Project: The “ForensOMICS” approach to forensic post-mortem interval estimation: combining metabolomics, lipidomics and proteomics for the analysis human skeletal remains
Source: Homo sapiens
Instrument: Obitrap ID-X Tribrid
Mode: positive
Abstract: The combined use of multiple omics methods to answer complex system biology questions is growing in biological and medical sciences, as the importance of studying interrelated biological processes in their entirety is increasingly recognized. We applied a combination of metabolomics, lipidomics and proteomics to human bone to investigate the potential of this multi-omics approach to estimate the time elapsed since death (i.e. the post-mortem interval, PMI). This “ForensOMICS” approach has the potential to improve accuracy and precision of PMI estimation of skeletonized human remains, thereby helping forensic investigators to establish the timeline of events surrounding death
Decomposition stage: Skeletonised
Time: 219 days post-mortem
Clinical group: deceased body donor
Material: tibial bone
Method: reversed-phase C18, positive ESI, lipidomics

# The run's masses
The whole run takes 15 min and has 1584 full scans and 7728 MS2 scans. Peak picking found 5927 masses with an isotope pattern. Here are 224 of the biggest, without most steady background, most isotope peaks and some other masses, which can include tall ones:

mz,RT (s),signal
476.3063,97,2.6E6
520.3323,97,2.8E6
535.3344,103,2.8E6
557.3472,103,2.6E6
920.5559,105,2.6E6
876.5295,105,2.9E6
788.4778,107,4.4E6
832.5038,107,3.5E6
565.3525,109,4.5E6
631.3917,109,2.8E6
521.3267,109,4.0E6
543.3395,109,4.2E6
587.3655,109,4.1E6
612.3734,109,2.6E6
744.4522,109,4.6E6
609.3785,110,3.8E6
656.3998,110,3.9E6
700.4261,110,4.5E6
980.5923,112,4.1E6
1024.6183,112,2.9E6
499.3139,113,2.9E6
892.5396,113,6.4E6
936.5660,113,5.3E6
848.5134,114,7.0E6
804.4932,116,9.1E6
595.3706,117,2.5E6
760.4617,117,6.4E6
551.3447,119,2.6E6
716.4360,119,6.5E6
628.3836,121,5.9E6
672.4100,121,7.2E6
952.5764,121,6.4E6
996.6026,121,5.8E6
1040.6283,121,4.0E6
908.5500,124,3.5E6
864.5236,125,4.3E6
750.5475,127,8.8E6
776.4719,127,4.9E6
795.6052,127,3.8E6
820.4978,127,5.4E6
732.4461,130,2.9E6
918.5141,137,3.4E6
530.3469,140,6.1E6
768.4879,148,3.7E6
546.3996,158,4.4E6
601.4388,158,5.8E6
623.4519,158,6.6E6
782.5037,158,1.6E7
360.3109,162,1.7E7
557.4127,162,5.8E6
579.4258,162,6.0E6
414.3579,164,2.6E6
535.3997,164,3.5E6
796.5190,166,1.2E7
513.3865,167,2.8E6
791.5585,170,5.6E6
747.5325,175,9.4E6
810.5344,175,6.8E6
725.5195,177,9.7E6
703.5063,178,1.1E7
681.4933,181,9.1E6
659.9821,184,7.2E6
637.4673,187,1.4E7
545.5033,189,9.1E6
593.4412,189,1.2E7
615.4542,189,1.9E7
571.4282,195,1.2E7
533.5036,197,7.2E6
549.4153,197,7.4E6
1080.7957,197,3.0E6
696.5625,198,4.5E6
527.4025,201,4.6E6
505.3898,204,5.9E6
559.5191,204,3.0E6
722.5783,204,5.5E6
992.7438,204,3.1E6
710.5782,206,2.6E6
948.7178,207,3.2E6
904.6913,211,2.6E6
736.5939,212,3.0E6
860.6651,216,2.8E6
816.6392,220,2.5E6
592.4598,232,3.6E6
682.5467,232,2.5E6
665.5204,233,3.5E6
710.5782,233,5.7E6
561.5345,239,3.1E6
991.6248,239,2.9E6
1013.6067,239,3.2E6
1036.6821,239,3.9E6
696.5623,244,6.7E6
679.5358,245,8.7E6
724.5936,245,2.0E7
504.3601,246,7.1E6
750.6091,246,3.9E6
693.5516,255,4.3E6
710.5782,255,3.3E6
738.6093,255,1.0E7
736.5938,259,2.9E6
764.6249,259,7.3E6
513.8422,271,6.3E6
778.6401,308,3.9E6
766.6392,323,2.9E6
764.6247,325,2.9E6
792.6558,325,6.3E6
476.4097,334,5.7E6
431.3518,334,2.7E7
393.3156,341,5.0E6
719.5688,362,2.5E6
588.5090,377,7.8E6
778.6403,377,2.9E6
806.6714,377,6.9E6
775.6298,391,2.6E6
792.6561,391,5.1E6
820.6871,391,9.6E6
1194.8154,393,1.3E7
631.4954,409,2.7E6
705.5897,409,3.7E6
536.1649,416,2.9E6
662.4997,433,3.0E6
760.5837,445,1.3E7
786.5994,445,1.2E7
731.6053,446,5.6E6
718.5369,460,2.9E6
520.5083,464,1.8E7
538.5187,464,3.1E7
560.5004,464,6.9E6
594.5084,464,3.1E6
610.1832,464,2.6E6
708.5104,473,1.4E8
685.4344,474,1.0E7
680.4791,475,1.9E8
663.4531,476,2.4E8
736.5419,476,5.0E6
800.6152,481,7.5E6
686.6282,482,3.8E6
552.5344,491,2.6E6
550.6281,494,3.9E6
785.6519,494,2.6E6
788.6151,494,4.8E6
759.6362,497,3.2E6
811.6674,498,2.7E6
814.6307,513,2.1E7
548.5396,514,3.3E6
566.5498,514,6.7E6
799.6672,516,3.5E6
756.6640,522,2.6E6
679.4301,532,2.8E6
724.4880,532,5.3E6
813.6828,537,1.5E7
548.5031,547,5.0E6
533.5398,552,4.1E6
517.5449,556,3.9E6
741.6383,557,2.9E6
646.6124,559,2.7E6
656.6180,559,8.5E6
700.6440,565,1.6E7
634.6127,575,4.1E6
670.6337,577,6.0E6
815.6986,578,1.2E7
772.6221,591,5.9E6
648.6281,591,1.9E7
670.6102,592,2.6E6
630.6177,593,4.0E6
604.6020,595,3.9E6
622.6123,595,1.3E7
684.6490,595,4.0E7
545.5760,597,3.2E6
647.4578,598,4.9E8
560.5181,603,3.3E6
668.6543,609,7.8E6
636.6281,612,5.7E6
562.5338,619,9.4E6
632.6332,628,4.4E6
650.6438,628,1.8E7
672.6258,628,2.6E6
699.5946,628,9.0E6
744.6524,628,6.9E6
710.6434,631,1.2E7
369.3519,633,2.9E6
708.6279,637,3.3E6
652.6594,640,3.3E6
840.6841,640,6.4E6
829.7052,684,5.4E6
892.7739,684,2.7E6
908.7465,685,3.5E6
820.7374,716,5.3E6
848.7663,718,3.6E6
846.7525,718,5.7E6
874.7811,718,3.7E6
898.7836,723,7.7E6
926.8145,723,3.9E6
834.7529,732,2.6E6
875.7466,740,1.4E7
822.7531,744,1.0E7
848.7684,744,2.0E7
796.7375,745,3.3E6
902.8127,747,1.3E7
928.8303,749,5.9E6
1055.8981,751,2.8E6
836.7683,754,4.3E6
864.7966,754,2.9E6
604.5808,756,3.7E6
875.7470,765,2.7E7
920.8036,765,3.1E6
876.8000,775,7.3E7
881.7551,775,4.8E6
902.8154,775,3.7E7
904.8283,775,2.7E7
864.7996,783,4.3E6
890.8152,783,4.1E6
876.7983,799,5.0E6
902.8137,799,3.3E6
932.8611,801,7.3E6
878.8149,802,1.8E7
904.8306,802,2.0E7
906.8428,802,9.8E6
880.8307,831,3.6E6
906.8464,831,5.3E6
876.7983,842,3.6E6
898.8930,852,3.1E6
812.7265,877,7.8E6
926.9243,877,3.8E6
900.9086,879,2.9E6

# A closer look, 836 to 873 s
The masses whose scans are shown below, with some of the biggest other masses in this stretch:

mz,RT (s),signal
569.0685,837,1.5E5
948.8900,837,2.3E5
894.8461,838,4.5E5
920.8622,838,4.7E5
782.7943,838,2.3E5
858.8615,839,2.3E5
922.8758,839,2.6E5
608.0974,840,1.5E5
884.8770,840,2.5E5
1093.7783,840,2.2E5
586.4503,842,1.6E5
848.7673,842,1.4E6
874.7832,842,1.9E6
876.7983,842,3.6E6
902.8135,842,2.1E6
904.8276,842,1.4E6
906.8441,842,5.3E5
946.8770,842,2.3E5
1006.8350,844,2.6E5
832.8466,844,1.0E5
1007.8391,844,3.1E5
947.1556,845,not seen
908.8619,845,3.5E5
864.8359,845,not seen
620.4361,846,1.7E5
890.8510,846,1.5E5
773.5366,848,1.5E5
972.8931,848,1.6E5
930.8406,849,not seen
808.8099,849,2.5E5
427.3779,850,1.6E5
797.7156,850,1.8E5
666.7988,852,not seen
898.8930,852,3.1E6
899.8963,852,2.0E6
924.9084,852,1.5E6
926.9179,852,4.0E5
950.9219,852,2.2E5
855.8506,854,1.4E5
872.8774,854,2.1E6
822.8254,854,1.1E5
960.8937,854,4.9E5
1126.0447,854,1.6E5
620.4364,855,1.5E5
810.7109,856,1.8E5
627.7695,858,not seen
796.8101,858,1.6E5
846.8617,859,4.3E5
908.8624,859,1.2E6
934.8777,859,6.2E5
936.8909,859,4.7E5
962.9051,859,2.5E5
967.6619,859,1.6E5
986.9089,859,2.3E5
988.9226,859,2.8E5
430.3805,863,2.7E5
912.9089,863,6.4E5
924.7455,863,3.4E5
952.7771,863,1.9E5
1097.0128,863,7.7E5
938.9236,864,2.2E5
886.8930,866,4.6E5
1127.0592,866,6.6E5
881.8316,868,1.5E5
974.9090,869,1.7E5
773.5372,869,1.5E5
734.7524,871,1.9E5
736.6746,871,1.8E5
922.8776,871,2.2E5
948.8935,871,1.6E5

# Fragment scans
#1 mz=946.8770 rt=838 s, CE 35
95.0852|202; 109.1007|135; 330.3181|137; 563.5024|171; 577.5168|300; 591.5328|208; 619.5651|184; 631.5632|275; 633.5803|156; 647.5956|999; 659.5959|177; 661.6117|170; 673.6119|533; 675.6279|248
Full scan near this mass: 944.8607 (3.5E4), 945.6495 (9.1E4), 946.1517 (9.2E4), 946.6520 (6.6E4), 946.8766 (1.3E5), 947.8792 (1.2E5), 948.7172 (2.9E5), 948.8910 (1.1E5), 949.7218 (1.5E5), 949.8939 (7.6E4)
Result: Level 3: TG 57:2 | C60H112O6 | [M+NH4]+.
Peak formulas, by exact mass:
- m/z 95.0852 C7H11+
- m/z 109.1007 C8H13+
- m/z 563.5024 C36H67O4+
- m/z 577.5168 C37H69O4+
- m/z 591.5328 C38H71O4+
- m/z 619.5651 C40H75O4+
- m/z 631.5632 C41H75O4+
- m/z 633.5803 C41H77O4+
- m/z 647.5956 C42H79O4+
- m/z 659.5959 C43H79O4+
- m/z 661.6117 C43H81O4+
- m/z 673.6119 C44H81O4+
- m/z 675.6279 C44H83O4+

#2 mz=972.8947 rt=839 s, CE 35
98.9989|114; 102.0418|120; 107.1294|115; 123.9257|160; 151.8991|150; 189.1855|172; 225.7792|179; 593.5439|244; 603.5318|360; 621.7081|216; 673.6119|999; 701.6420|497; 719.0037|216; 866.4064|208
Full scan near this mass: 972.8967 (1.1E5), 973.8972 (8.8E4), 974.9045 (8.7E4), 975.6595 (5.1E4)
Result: [M+NH4]+ of TG 59:3, C62H114O6 (rule-based lipid annotation).
Peak formulas, by exact mass:
- m/z 603.5318 C39H71O4+
- m/z 673.6119 C44H81O4+
- m/z 701.6420 C46H85O4+

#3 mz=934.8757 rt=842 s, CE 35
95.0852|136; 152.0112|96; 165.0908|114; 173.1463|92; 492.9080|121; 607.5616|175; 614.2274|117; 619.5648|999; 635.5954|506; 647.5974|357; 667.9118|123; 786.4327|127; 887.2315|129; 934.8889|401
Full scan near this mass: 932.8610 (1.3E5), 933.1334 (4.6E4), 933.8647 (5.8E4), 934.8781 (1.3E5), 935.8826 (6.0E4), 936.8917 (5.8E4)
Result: Level 3: TG 56:1 | C59H112O6 | [M+NH4]+.
Peak formulas, by exact mass:
- m/z 95.0852 C7H11+
- m/z 165.0908 C10H13O2+
- m/z 619.5648 C40H75O4+
- m/z 635.5954 C41H79O4+
- m/z 647.5974 C42H79O4+

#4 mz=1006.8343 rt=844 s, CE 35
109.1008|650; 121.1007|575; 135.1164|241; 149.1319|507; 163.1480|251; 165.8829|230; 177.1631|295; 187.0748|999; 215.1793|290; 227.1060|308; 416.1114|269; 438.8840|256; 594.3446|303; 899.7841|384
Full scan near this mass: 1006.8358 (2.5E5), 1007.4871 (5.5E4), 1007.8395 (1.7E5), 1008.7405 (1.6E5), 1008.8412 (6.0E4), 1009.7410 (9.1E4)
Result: Small ions: 163.1480 C12H19+, 149.1319 C11H17+, 135.1164 C10H15+, 121.1007 C9H13+, 109.1008 C8H13+. Formula: undetermined. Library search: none.

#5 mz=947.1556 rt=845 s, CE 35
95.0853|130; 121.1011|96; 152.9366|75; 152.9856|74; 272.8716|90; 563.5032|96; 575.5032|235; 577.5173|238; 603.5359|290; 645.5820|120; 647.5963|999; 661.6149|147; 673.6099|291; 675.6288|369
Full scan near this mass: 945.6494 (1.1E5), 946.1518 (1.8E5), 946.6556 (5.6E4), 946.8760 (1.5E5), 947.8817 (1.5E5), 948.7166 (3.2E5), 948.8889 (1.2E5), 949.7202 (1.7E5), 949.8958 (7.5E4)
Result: Small ions: 121.1011 C9H13+, 95.0853 C7H11+. Formula: undetermined. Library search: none.

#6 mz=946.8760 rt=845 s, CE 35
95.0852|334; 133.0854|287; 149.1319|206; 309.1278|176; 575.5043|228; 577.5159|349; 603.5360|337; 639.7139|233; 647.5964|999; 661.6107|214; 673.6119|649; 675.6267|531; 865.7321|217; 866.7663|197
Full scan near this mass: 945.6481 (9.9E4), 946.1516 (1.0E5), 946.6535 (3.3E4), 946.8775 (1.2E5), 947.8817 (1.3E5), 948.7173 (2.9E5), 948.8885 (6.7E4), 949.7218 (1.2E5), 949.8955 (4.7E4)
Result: Lipid: TG 57:2 (C60H112O6, [M+NH4]+).
Peak formulas, by exact mass:
- m/z 95.0852 C7H11+
- m/z 149.1319 C11H17+
- m/z 577.5159 C37H69O4+
- m/z 647.5964 C42H79O4+
- m/z 661.6107 C43H81O4+
- m/z 673.6119 C44H81O4+
- m/z 675.6267 C44H83O4+

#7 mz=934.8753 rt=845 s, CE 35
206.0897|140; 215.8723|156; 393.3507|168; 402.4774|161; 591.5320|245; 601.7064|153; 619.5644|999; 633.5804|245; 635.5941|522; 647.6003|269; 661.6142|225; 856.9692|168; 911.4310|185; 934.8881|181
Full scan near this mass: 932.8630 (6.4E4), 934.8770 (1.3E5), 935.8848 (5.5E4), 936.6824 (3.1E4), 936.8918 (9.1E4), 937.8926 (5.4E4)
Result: [M+NH4]+ of TG 56:1, C59H112O6 (rule-based lipid annotation).
Peak formulas, by exact mass:
- m/z 393.3507 C29H45+
- m/z 591.5320 C38H71O4+
- m/z 619.5644 C40H75O4+
- m/z 633.5804 C41H77O4+
- m/z 635.5941 C41H79O4+
- m/z 934.8881 C59H116NO6+ (precursor)

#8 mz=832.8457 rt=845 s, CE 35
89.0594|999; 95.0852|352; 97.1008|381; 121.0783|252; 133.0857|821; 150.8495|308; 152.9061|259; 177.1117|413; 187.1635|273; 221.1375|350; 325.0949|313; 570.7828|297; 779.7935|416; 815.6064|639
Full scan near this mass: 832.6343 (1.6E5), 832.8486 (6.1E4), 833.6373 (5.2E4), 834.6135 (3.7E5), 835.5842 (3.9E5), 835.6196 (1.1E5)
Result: Small ions: 97.1008 C7H13+, 95.0852 C7H11+, 89.0594 C4H9O2+. Often a marker: 89.0594 (polyethylene glycol unit); isomers are possible. Formula: undetermined. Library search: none. The spectrum may be mixed.

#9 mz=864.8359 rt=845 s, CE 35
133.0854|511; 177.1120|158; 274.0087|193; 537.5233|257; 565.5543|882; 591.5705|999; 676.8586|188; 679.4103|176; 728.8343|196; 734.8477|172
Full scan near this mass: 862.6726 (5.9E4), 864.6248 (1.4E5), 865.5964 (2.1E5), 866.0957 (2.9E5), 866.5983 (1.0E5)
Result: Ion formula probably C55H110NO5+.
Peak formulas, by exact mass:
- m/z 537.5233 C35H69O3+
- m/z 565.5543 C37H73O3+
- m/z 591.5705 C39H75O3+

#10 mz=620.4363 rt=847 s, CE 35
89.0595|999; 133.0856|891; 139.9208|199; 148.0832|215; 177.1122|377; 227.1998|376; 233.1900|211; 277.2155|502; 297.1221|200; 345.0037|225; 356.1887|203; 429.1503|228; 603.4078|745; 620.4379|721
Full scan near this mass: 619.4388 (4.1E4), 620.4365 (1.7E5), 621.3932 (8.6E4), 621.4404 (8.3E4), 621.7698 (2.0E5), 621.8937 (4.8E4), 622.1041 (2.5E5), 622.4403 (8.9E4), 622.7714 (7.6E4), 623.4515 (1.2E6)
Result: C32H62NO10+; most likely C32H58O10 as [M+NH4]+. No structure assigned.
Structure candidates for C32H58O10 [M+NH4]+, most likely first:
- 0.28 Igepal CA, CC(C)(C)CC(C)(C)c1ccc(OCCOCCOCCOCCOCCOCCOCCOCCOCCO)cc1
- 0.17 CCCCCCCCc1ccc(OCCOCCOCCOCCOCCOCCOCCOCCOCCO)cc1
- 0.03 CCCCCCCCc1ccccc1OCCOCCOCCOCCOCCOCCOCCOCCOCCO
- 0.52 not listed
Peak formulas, by exact mass:
- m/z 89.0595 C4H9O2+
- m/z 177.1122 C8H17O4+
- m/z 227.1998 C14H27O2+
- m/z 233.1900 C16H25O+
- m/z 277.2155 C18H29O2+
- m/z 603.4078 C32H59O10+ (loss of NH3)
- m/z 620.4379 C32H62NO10+ (precursor)

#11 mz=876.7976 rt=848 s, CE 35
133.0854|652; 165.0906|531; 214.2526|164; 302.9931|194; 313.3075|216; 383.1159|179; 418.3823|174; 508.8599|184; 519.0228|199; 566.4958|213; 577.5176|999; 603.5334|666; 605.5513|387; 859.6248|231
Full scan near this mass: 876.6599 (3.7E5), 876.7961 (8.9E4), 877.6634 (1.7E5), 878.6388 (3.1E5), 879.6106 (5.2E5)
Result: Ion formula probably C55H106NO6+.
Peak formulas, by exact mass:
- m/z 165.0906 C10H13O2+
- m/z 214.2526 C14H32N+
- m/z 577.5176 C37H69O4+
- m/z 603.5334 C39H71O4+

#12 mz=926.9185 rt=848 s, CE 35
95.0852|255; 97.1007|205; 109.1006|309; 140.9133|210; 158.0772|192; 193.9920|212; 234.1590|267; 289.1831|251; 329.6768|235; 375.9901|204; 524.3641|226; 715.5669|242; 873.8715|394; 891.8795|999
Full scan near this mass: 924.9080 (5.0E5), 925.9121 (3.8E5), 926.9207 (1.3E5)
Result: Losses from the precursor: H2O + NH3 to 891.8795. Small ions: 109.1006 C8H13+, 97.1007 C7H13+, 95.0852 C7H11+. Formula: undetermined. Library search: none.

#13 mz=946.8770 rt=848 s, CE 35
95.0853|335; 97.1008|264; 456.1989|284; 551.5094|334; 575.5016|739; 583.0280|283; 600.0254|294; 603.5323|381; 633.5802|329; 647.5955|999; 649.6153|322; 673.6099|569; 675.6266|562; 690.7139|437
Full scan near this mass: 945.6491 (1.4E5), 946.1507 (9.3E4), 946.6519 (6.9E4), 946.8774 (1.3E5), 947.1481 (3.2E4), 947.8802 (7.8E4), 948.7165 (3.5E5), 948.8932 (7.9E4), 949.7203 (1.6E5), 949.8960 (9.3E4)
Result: Lipid: TG 57:2 (C60H112O6, [M+NH4]+).
Peak formulas, by exact mass:
- m/z 95.0853 C7H11+
- m/z 97.1008 C7H13+
- m/z 575.5016 C37H67O4+
- m/z 603.5323 C39H71O4+
- m/z 633.5802 C41H77O4+
- m/z 647.5955 C42H79O4+
- m/z 673.6099 C44H81O4+
- m/z 675.6266 C44H83O4+

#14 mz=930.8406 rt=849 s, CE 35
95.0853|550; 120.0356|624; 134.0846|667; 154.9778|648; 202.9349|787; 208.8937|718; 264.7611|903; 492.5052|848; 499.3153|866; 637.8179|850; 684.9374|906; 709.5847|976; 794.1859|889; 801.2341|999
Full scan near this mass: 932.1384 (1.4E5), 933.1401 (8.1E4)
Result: Ion formula probably C59H110NO6+. The selected precursor is its M+2 isotope peak.

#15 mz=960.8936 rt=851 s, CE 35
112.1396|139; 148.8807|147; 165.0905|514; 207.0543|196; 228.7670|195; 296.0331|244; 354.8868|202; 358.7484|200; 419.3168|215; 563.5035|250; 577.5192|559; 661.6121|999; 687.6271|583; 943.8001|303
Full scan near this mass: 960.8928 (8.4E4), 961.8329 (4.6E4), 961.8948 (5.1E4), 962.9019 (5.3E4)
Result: Ion formula C61H118NO6+; adduct and structure open.
Peak formulas, by exact mass:
- m/z 165.0905 C10H13O2+
- m/z 563.5035 C36H67O4+
- m/z 577.5192 C37H69O4+
- m/z 661.6121 C43H81O4+
- m/z 687.6271 C45H83O4+

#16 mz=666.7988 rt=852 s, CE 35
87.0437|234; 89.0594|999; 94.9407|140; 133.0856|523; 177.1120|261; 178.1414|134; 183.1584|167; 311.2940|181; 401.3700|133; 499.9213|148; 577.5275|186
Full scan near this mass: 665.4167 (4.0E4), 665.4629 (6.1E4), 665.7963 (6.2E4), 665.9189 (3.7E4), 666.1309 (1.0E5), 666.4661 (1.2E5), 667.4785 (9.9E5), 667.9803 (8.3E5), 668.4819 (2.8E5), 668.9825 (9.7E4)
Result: Small ions: 89.0594 C4H9O2+, 87.0437 C4H7O2+. Often a marker: 89.0594 (polyethylene glycol unit); isomers are possible. Formula: undetermined. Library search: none.

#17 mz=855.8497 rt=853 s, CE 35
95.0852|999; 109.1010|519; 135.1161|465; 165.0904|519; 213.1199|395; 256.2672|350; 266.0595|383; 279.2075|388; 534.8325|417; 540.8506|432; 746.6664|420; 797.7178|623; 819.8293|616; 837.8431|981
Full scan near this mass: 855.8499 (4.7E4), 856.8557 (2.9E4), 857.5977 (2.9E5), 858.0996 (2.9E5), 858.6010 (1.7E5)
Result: Losses from the precursor: 2 H2O to 819.8293. Small ions: 135.1161 C10H15+, 109.1010 C8H13+, 95.0852 C7H11+. Formula: undetermined. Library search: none.

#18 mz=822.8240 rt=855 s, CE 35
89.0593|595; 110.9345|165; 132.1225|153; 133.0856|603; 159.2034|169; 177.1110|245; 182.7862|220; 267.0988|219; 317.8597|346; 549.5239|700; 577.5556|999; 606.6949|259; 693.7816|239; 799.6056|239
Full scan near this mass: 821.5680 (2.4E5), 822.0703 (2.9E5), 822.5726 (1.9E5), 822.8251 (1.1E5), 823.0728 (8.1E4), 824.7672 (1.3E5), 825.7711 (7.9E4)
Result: Small ions: 89.0593 C4H9O2+. Often a marker: 89.0593 (polyethylene glycol unit); isomers are possible. Formula: undetermined. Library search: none. The spectrum may be mixed.

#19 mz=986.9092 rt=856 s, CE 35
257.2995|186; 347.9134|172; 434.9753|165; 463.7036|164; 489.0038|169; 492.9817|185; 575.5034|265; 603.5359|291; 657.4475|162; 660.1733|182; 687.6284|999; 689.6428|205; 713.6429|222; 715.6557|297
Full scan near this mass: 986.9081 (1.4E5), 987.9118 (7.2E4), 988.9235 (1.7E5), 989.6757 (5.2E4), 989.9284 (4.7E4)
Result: triacylglycerol; TG 60:3; C63H116O6; [M+NH4]+.
Peak formulas, by exact mass:
- m/z 575.5034 C37H67O4+
- m/z 687.6284 C45H83O4+
- m/z 689.6428 C45H85O4+
- m/z 713.6429 C47H85O4+
- m/z 715.6557 C47H87O4+

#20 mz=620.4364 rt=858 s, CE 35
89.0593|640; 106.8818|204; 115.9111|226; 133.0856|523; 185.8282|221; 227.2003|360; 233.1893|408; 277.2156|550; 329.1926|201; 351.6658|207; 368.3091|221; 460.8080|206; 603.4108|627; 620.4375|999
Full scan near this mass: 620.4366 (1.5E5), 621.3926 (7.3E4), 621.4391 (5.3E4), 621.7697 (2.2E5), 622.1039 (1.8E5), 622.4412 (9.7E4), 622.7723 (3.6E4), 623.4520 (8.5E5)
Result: C32H62NO10+; most likely C32H58O10 as [M+NH4]+. No structure assigned.
Structure candidates for C32H58O10 [M+NH4]+, most likely first:
- 0.28 Igepal CA, CC(C)(C)CC(C)(C)c1ccc(OCCOCCOCCOCCOCCOCCOCCOCCOCCO)cc1
- 0.17 CCCCCCCCc1ccc(OCCOCCOCCOCCOCCOCCOCCOCCOCCO)cc1
- 0.03 CCCCCCCCc1ccccc1OCCOCCOCCOCCOCCOCCOCCOCCOCCO
- 0.52 not listed
Peak formulas, by exact mass:
- m/z 89.0593 C4H9O2+
- m/z 227.2003 C14H27O2+
- m/z 233.1893 C16H25O+
- m/z 277.2156 C18H29O2+
- m/z 603.4108 C32H59O10+ (loss of NH3)
- m/z 620.4375 C32H62NO10+ (precursor)

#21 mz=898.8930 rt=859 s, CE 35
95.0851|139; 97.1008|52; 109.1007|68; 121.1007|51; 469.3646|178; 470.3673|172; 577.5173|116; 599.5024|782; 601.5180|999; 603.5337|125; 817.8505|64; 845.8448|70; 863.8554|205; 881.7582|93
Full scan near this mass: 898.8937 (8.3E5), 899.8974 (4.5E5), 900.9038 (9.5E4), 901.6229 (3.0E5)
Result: Ion formula C60H116NO3+; adduct and structure open. This scan alone may not settle the call. Some main peaks are unassigned, so the spectrum may be mixed.

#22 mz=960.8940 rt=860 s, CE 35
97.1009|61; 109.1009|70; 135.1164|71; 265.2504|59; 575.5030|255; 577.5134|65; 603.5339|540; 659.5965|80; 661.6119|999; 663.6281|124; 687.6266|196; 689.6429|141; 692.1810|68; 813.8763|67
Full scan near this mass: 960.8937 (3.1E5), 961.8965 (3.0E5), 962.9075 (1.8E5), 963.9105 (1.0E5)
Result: Lipid: TG 58:2 (C61H114O6, [M+NH4]+). Sum composition; the individual chains are not resolved.
Peak formulas, by exact mass:
- m/z 97.1009 C7H13+
- m/z 109.1009 C8H13+
- m/z 135.1164 C10H15+
- m/z 575.5030 C37H67O4+
- m/z 603.5339 C39H71O4+
- m/z 659.5965 C43H79O4+
- m/z 661.6119 C43H81O4+
- m/z 663.6281 C43H83O4+
- m/z 687.6266 C45H83O4+
- m/z 689.6429 C45H85O4+
- m/z 813.8763 C57H113O+

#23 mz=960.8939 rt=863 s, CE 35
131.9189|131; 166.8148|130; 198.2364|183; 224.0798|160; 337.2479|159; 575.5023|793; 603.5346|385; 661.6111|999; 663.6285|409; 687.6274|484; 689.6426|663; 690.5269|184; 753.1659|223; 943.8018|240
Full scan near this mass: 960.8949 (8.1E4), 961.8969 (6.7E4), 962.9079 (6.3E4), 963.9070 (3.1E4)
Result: Level 3: TG 58:2 | C61H114O6 | [M+NH4]+.
Peak formulas, by exact mass:
- m/z 575.5023 C37H67O4+
- m/z 603.5346 C39H71O4+
- m/z 661.6111 C43H81O4+
- m/z 663.6285 C43H83O4+
- m/z 687.6274 C45H83O4+
- m/z 689.6426 C45H85O4+

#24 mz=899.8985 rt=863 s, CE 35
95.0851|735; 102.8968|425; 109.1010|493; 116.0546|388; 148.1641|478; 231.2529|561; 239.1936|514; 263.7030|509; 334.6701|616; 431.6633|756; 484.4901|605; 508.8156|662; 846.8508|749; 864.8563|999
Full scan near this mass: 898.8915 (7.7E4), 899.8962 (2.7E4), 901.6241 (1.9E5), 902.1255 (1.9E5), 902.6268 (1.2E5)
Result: Ion formula probably C60H116NO3+. The selected precursor is its M+1 isotope peak.

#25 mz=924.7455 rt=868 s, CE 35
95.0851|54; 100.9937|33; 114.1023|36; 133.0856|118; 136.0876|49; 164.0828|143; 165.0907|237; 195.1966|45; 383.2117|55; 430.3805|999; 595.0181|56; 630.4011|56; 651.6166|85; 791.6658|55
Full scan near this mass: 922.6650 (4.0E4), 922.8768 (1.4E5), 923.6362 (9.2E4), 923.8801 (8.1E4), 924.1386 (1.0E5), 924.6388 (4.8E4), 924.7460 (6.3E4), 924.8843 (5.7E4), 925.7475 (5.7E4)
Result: Small ions: 165.0907 C10H13O2+, 95.0851 C7H11+. Formula: undetermined. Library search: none. The spectrum may be mixed.

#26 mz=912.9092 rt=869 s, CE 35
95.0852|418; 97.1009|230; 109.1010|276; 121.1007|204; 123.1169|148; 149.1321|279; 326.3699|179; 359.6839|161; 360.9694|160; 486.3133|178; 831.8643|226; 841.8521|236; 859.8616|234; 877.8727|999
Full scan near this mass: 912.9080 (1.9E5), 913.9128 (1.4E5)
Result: Ion formula probably C61H118NO3+.
Peak formulas, by exact mass:
- m/z 95.0852 C7H11+
- m/z 97.1009 C7H13+
- m/z 109.1010 C8H13+
- m/z 121.1007 C9H13+
- m/z 123.1169 C9H15+
- m/z 149.1321 C11H17+
- m/z 831.8643 C60H111+
- m/z 841.8521 C61H109+
- m/z 859.8616 C61H111O+ (loss of 2 H2O + NH3)
- m/z 877.8727 C61H113O2+ (loss of H2O + NH3)

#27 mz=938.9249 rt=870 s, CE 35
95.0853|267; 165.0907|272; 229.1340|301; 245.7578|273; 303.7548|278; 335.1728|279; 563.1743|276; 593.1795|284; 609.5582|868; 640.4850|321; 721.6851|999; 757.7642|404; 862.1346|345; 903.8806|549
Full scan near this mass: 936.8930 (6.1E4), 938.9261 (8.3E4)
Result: Small ions: 165.0907 C10H13O2+, 95.0853 C7H11+. Formula: undetermined. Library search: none.

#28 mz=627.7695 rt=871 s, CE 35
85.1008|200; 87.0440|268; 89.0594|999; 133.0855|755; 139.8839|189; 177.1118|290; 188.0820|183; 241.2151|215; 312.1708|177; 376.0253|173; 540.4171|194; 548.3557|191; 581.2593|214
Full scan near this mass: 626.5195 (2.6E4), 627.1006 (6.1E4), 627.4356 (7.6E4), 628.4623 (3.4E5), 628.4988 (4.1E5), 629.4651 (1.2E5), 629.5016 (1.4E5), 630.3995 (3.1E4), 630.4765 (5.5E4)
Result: Small ions: 89.0594 C4H9O2+, 87.0440 C4H7O2+, 85.1008 C6H13+. Often a marker: 89.0594 (polyethylene glycol unit); isomers are possible. Formula: undetermined. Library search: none.

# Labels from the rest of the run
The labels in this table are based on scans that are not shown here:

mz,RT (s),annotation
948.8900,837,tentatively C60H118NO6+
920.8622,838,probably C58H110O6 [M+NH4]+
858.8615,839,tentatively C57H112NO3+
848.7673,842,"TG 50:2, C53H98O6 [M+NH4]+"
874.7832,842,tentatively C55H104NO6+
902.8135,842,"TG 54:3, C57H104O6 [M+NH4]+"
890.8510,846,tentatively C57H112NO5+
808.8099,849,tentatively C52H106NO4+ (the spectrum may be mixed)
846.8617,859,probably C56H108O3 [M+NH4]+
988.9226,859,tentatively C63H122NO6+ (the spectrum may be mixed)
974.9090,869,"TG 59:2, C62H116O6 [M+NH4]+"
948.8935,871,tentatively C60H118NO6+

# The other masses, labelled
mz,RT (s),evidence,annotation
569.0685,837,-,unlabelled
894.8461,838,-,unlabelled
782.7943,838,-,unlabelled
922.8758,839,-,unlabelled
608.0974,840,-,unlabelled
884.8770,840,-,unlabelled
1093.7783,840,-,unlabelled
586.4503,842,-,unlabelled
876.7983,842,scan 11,tentatively C55H106NO6+
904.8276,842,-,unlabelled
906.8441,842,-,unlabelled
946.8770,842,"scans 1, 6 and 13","TG 57:2, C60H112O6 [M+NH4]+"
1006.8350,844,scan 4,unlabelled
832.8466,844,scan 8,unlabelled
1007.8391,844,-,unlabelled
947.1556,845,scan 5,unlabelled
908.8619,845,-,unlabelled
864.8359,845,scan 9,"tentatively C55H110NO5+ (not in the survey scan, so doubtful)"
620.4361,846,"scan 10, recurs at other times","probably C32H58O10 [M+NH4]+ (perhaps background, or a peak's tail)"
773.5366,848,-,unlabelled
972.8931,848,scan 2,"TG 59:3, C62H114O6 [M+NH4]+"
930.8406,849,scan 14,"perhaps an isotope peak of C59H110NO6+ (not in the survey scan, so doubtful)"
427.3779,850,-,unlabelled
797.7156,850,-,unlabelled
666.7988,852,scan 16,unlabelled
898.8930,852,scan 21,probably C60H116NO3+ (the spectrum may be mixed)
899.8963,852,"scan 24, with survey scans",probably an isotope peak of 898.8930
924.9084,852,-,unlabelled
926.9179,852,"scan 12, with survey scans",probably an isotope peak of 924.9084
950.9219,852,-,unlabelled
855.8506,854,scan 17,unlabelled
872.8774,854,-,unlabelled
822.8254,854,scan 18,unlabelled
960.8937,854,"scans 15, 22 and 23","TG 58:2, C61H114O6 [M+NH4]+"
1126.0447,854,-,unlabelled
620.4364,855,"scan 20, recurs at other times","probably C32H58O10 [M+NH4]+ (perhaps background, or a peak's tail)"
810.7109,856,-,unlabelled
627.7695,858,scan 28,unlabelled
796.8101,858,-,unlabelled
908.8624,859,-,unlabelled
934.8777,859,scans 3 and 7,"TG 56:1, C59H112O6 [M+NH4]+"
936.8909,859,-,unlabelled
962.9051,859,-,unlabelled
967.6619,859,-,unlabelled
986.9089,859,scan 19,"TG 60:3, C63H116O6 [M+NH4]+"
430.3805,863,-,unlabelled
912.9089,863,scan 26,tentatively C61H118NO3+
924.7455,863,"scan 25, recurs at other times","unlabelled (perhaps background, or a peak's tail)"
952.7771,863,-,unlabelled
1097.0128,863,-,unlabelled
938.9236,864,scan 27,unlabelled
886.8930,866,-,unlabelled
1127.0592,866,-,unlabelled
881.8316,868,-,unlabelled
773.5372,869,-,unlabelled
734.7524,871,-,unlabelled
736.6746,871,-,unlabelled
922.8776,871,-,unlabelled